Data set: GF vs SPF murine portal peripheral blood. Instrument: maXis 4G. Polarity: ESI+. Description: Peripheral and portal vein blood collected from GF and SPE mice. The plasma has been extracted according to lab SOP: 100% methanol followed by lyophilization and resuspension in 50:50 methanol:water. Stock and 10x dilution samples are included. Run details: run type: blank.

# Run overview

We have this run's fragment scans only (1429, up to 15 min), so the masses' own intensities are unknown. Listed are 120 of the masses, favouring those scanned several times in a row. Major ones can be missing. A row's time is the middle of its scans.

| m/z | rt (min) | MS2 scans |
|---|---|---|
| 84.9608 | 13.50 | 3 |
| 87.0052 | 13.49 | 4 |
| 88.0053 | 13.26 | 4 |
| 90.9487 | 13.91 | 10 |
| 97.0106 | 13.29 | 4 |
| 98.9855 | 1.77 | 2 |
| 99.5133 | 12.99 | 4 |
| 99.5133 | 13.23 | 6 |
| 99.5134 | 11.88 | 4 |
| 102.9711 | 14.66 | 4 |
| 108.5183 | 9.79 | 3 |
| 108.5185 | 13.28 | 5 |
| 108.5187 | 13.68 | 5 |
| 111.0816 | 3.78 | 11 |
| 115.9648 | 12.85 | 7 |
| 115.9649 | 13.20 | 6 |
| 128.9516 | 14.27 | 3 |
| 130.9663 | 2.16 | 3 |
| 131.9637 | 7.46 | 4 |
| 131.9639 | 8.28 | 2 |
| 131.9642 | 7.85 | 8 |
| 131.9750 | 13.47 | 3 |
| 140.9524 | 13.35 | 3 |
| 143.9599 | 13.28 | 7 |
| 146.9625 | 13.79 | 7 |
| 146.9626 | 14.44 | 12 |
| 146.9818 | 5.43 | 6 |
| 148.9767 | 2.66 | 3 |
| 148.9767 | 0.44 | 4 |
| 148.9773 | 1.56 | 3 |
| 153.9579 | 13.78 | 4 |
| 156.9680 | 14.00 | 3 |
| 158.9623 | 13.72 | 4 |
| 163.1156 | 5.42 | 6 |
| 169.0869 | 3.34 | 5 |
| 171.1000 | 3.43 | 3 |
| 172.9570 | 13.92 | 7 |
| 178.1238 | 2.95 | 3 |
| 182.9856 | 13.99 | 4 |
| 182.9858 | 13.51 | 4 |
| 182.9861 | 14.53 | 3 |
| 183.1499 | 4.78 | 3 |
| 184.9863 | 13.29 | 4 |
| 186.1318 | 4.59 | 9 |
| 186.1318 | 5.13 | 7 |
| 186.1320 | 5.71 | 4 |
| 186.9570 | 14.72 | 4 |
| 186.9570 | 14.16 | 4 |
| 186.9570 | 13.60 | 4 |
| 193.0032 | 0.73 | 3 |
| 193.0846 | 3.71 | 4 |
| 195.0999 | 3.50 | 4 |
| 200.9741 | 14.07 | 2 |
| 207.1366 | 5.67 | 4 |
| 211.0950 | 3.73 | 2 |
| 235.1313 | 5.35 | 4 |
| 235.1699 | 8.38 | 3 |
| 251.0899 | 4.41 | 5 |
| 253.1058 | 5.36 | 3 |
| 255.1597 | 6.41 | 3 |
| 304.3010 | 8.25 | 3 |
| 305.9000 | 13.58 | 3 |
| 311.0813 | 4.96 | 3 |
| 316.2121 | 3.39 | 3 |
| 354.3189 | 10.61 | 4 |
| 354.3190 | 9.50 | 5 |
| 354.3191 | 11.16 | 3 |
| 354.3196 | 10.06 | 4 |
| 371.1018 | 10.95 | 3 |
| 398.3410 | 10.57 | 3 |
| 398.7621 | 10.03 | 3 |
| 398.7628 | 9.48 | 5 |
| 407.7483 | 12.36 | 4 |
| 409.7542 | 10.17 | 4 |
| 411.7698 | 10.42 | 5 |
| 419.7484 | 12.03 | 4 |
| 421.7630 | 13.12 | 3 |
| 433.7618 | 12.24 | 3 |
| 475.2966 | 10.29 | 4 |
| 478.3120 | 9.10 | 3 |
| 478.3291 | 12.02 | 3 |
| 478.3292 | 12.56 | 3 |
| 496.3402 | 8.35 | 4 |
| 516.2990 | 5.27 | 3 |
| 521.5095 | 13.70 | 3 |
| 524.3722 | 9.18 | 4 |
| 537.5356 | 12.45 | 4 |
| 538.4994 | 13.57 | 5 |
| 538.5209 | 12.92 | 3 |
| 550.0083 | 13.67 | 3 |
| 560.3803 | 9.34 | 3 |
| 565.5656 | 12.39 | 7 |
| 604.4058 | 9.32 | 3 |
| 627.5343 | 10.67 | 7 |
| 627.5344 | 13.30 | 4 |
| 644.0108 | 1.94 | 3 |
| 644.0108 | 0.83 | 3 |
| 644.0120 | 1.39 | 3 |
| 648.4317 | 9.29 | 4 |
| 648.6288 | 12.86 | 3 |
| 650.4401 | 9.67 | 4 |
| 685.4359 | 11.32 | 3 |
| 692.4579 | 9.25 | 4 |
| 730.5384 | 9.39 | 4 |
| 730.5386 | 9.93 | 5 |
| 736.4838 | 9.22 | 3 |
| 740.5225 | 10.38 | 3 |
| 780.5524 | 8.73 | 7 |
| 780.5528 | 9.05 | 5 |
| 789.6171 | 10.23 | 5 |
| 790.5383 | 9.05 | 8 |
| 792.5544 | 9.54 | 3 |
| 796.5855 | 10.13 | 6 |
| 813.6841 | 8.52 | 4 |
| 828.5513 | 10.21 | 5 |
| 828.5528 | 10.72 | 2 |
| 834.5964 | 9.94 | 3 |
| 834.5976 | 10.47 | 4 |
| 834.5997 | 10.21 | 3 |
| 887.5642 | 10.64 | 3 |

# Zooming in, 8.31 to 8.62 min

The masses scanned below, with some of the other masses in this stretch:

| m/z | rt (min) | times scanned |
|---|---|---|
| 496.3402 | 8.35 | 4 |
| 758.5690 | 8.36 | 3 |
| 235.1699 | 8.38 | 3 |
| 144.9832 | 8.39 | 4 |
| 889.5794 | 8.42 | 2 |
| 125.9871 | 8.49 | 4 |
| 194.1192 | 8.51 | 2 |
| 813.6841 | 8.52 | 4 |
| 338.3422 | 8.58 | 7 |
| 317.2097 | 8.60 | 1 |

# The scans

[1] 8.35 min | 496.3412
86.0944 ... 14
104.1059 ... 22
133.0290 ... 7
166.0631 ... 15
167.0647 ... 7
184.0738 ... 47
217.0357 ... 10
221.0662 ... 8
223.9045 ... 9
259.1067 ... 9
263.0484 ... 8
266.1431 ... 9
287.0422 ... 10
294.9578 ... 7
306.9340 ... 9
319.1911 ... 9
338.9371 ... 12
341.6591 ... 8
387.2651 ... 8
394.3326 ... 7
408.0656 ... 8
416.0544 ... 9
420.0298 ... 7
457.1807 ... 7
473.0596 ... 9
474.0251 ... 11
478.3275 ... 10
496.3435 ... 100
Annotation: Best ion formula, uncertain: C24H51NO7P+.

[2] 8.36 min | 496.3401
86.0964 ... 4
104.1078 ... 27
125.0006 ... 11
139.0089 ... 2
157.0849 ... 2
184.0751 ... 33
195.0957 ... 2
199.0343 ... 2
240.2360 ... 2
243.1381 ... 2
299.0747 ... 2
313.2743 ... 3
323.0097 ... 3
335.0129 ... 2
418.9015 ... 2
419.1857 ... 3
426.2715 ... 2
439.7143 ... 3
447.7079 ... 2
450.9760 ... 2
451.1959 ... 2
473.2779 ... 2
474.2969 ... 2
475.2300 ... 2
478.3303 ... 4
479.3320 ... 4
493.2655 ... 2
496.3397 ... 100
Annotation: [M+H]+ of LPC 16:0, C24H50NO7P (rule-based lipid annotation). The spectrum gives chain length, not branching or attachment site.
Peak formulas, by exact mass: 86.0964 C5H12N+ | 104.1078 C5H14NO+ | 125.0006 C2H6O4P+ | 184.0751 C5H15NO4P+ | 313.2743 C19H37O3+ (loss of C5H14NO4P) | 478.3303 C24H49NO6P+ (loss of H2O) | 496.3397 precursor

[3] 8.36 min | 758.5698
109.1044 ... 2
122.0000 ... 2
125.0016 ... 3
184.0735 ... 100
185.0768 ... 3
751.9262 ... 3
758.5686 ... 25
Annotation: Level 3: PC 34:2 | C42H80NO8P | [M+H]+. Only the total of carbons and double bonds is known.
Peak formulas, by exact mass: 184.0735 C5H15NO4P+ | 758.5686 precursor

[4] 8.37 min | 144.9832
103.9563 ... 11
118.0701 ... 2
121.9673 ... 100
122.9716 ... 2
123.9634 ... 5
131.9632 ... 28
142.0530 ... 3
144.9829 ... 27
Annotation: Likely inorganic or metal-containing ion. (p = 0.80)

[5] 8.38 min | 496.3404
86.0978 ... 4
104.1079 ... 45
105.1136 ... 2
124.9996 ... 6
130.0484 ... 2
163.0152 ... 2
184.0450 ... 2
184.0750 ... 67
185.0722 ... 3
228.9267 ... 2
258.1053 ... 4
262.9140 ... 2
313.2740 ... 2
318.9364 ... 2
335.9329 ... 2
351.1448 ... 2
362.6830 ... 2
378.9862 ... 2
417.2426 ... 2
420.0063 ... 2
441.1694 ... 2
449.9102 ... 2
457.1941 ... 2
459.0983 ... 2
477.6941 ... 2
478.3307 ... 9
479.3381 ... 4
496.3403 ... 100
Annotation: Fragments are those of a lysophosphatidylcholine. Mass fits LPC 16:0, C24H50NO7P, as [M+H]+.
Peak formulas, by exact mass: 86.0978 C5H12N+ | 104.1079 C5H14NO+ | 124.9996 C2H6O4P+ | 184.0750 C5H15NO4P+ | 478.3307 C24H49NO6P+ (loss of H2O) | 496.3403 precursor

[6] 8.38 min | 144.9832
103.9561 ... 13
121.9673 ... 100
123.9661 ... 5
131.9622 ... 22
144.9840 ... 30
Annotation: Probably not a sample metabolite as such: chromium adduct ion, CrC2H7NO3+. A better scan would help confirm this. (p = 0.84)

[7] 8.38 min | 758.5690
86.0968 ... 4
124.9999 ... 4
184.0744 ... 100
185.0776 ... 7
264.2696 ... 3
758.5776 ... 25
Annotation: [M+H]+ of PC 34:2, C42H80NO8P (rule-based lipid annotation).
Peak formulas, by exact mass: 124.9999 C2H6O4P+ | 184.0744 C5H15NO4P+ | 758.5776 precursor

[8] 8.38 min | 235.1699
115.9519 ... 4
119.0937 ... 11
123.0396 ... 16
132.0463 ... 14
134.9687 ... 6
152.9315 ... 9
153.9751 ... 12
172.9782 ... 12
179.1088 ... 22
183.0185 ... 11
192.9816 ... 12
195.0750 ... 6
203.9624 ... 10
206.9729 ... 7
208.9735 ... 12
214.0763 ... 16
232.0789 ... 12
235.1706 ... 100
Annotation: Best ion formula, uncertain: C15H23O2+. A better scan would help confirm this. Some main peaks are unassigned, so the spectrum may be mixed.

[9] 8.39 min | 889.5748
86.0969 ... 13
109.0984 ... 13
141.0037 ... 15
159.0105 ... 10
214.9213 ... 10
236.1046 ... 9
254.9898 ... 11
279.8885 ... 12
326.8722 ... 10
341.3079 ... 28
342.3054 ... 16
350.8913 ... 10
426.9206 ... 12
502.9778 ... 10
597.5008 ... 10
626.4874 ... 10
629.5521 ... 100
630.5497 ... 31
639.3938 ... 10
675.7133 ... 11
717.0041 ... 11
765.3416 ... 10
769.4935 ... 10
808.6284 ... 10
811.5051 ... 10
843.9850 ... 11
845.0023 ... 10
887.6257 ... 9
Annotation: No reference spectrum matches. Formula: undetermined.

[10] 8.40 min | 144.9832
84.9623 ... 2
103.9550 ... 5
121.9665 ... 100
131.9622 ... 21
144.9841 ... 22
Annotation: Likely inorganic or metal-containing ion. (p = 0.80)

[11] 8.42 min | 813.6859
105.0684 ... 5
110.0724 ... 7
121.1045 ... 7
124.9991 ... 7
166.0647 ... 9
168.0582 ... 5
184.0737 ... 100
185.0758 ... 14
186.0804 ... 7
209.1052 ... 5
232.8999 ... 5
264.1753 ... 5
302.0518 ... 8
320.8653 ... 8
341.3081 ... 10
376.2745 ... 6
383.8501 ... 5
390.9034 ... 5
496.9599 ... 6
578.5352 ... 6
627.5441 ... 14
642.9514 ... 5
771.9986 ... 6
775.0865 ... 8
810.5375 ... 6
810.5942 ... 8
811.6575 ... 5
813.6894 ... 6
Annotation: Lipid: SM 42:2;O2 (C47H93N2O6P, [M+H]+).
Peak formulas, by exact mass: 124.9991 C4HN2O3+ | 166.0647 C5H13NO3P+ | 184.0737 C5H15NO4P+ | 209.1052 C7H18N2O3P+ | 813.6894 precursor

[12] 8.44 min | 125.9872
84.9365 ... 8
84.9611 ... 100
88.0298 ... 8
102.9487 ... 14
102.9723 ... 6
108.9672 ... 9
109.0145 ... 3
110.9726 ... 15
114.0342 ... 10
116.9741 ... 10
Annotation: Likely inorganic or metal-containing ion. A better scan would help confirm this. (p = 0.78)

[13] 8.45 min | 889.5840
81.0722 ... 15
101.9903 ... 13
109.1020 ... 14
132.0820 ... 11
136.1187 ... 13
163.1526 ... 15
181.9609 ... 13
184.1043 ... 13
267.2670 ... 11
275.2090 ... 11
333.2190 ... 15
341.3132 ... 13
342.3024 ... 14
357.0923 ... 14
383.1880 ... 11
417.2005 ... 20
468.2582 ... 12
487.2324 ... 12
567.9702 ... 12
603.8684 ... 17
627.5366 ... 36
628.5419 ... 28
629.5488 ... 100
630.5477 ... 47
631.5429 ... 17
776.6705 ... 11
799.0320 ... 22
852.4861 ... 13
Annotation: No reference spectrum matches. Formula: undetermined.

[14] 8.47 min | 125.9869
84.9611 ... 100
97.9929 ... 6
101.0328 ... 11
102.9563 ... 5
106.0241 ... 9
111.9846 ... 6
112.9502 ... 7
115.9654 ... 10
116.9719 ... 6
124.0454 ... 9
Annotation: Likely inorganic or metal-containing ion. (p = 0.80)

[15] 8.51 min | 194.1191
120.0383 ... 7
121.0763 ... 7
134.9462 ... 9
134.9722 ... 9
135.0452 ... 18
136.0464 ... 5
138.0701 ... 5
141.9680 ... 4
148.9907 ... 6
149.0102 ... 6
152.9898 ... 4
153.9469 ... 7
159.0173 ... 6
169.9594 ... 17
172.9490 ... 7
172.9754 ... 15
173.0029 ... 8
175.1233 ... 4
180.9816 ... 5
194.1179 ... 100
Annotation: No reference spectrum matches. Formula: undetermined. Neutral losses: C3H9N to 135.0452.

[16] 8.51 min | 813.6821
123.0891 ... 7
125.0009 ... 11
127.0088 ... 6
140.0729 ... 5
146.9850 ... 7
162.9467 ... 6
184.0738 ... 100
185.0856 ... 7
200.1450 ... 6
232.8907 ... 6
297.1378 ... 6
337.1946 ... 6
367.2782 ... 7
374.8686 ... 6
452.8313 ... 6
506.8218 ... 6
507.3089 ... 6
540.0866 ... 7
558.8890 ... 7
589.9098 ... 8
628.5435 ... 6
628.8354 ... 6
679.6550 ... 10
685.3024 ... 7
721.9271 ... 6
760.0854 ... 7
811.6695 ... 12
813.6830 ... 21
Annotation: C47H94N2O6P+; most likely C47H93N2O6P as [M+H]+. No structure assigned. (p = 0.75). Likely class: Sphingolipids.
Peak formulas, by exact mass: 125.0009 C2H6O4P+ | 146.9850 C4H4O4P+ | 184.0738 C5H15NO4P+ | 200.1450 C14H18N+ | 297.1378 C14H22N2O3P+ | 813.6830 precursor

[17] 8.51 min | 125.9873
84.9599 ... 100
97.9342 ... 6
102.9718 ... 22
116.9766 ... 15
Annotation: Likely inorganic or metal-containing ion. (p = 0.80)

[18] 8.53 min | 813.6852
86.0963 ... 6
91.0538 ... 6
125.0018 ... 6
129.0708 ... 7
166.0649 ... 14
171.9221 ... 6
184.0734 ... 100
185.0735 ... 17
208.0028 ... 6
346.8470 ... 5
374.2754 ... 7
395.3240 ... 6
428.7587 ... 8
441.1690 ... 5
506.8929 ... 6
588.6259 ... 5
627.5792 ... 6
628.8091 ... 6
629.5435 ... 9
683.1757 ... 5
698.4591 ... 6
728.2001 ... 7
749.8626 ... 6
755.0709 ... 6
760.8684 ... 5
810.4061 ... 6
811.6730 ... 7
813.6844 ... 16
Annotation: Fragments are those of a sphingomyelin. Mass fits SM 42:2;O2, C47H93N2O6P, as [M+H]+. Only the total of carbons and double bonds is known.
Peak formulas, by exact mass: 86.0963 C5H12N+ | 129.0708 C10H9+ | 184.0734 C5H15NO4P+ | 208.0028 C5H7NO6P+ | 629.5435 C36H74N2O4P+ (loss of C11H20O2) | 813.6844 precursor

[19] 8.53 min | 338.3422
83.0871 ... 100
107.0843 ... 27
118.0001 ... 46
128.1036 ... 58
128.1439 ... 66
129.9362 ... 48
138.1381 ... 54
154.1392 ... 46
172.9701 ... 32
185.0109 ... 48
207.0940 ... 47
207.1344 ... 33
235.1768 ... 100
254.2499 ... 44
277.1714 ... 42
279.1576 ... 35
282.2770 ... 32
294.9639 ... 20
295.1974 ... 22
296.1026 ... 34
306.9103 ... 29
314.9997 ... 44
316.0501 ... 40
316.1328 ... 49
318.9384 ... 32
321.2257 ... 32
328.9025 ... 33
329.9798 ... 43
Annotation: Ion formula C22H44NO+; adduct and structure open. A better scan would help confirm this.

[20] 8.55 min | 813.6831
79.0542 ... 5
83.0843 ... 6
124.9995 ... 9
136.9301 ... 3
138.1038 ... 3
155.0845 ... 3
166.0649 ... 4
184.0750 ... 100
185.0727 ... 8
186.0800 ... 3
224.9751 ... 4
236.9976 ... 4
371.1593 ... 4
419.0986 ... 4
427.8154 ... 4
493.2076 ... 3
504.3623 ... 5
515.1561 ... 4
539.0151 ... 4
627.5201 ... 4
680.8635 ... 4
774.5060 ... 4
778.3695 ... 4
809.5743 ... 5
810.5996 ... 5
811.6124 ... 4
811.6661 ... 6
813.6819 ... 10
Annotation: Level 3: SM 42:2;O2 | C47H93N2O6P | [M+H]+.
Peak formulas, by exact mass: 79.0542 C6H7+ | 124.9995 C4HN2O3+ | 184.0750 C5H15NO4P+ | 813.6819 precursor

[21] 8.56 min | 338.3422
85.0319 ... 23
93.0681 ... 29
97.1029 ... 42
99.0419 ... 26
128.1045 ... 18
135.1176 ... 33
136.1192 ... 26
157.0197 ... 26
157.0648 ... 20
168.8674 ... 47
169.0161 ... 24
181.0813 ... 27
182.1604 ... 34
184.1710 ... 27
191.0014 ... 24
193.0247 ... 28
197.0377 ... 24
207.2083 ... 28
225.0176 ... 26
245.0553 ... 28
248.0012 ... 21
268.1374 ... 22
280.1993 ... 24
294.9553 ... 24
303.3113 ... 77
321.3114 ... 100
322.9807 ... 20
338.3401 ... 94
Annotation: Ion formula C22H44NO+; adduct and structure open. A better scan would help confirm this. Some main peaks are unassigned, so the spectrum may be mixed.

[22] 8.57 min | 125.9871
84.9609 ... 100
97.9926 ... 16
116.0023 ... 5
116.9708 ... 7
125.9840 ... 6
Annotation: Likely inorganic or metal-containing ion. (p = 0.65)

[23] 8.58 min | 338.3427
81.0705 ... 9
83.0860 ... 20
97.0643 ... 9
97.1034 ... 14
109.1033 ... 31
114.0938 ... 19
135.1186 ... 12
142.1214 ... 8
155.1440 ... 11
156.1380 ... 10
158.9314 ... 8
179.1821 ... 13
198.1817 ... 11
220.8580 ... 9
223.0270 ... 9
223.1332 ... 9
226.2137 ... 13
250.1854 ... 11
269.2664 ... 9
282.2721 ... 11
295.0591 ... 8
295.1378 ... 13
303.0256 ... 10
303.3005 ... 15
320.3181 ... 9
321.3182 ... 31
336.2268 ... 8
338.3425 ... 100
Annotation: Best ion formula, uncertain: C22H44NO+.

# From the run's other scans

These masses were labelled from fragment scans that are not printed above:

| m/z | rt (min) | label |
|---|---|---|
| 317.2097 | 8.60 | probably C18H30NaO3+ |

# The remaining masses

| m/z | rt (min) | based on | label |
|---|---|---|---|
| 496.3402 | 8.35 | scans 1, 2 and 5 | LPC 16:0, C24H50NO7P [M+H]+ |
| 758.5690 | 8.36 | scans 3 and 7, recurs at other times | PC 34:2, C42H80NO8P [M+H]+ (perhaps background, or a peak's tail) |
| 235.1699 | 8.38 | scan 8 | tentatively C15H23O2+ (the spectrum may be mixed) |
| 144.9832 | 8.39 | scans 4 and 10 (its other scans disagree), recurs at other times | probably an inorganic or metal-containing ion (perhaps background, or a peak's tail) |
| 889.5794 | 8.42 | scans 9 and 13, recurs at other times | no label (perhaps background, or a peak's tail) |
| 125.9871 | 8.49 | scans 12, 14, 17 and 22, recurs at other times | probably an inorganic or metal-containing ion (perhaps background, or a peak's tail) |
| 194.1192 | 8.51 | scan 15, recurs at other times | no label (perhaps background, or a peak's tail) |
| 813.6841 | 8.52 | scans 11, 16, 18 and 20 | SM 42:2;O2, C47H93N2O6P [M+H]+ |
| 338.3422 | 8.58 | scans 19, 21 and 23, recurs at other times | probably C22H44NO+ (perhaps background, or a peak's tail) |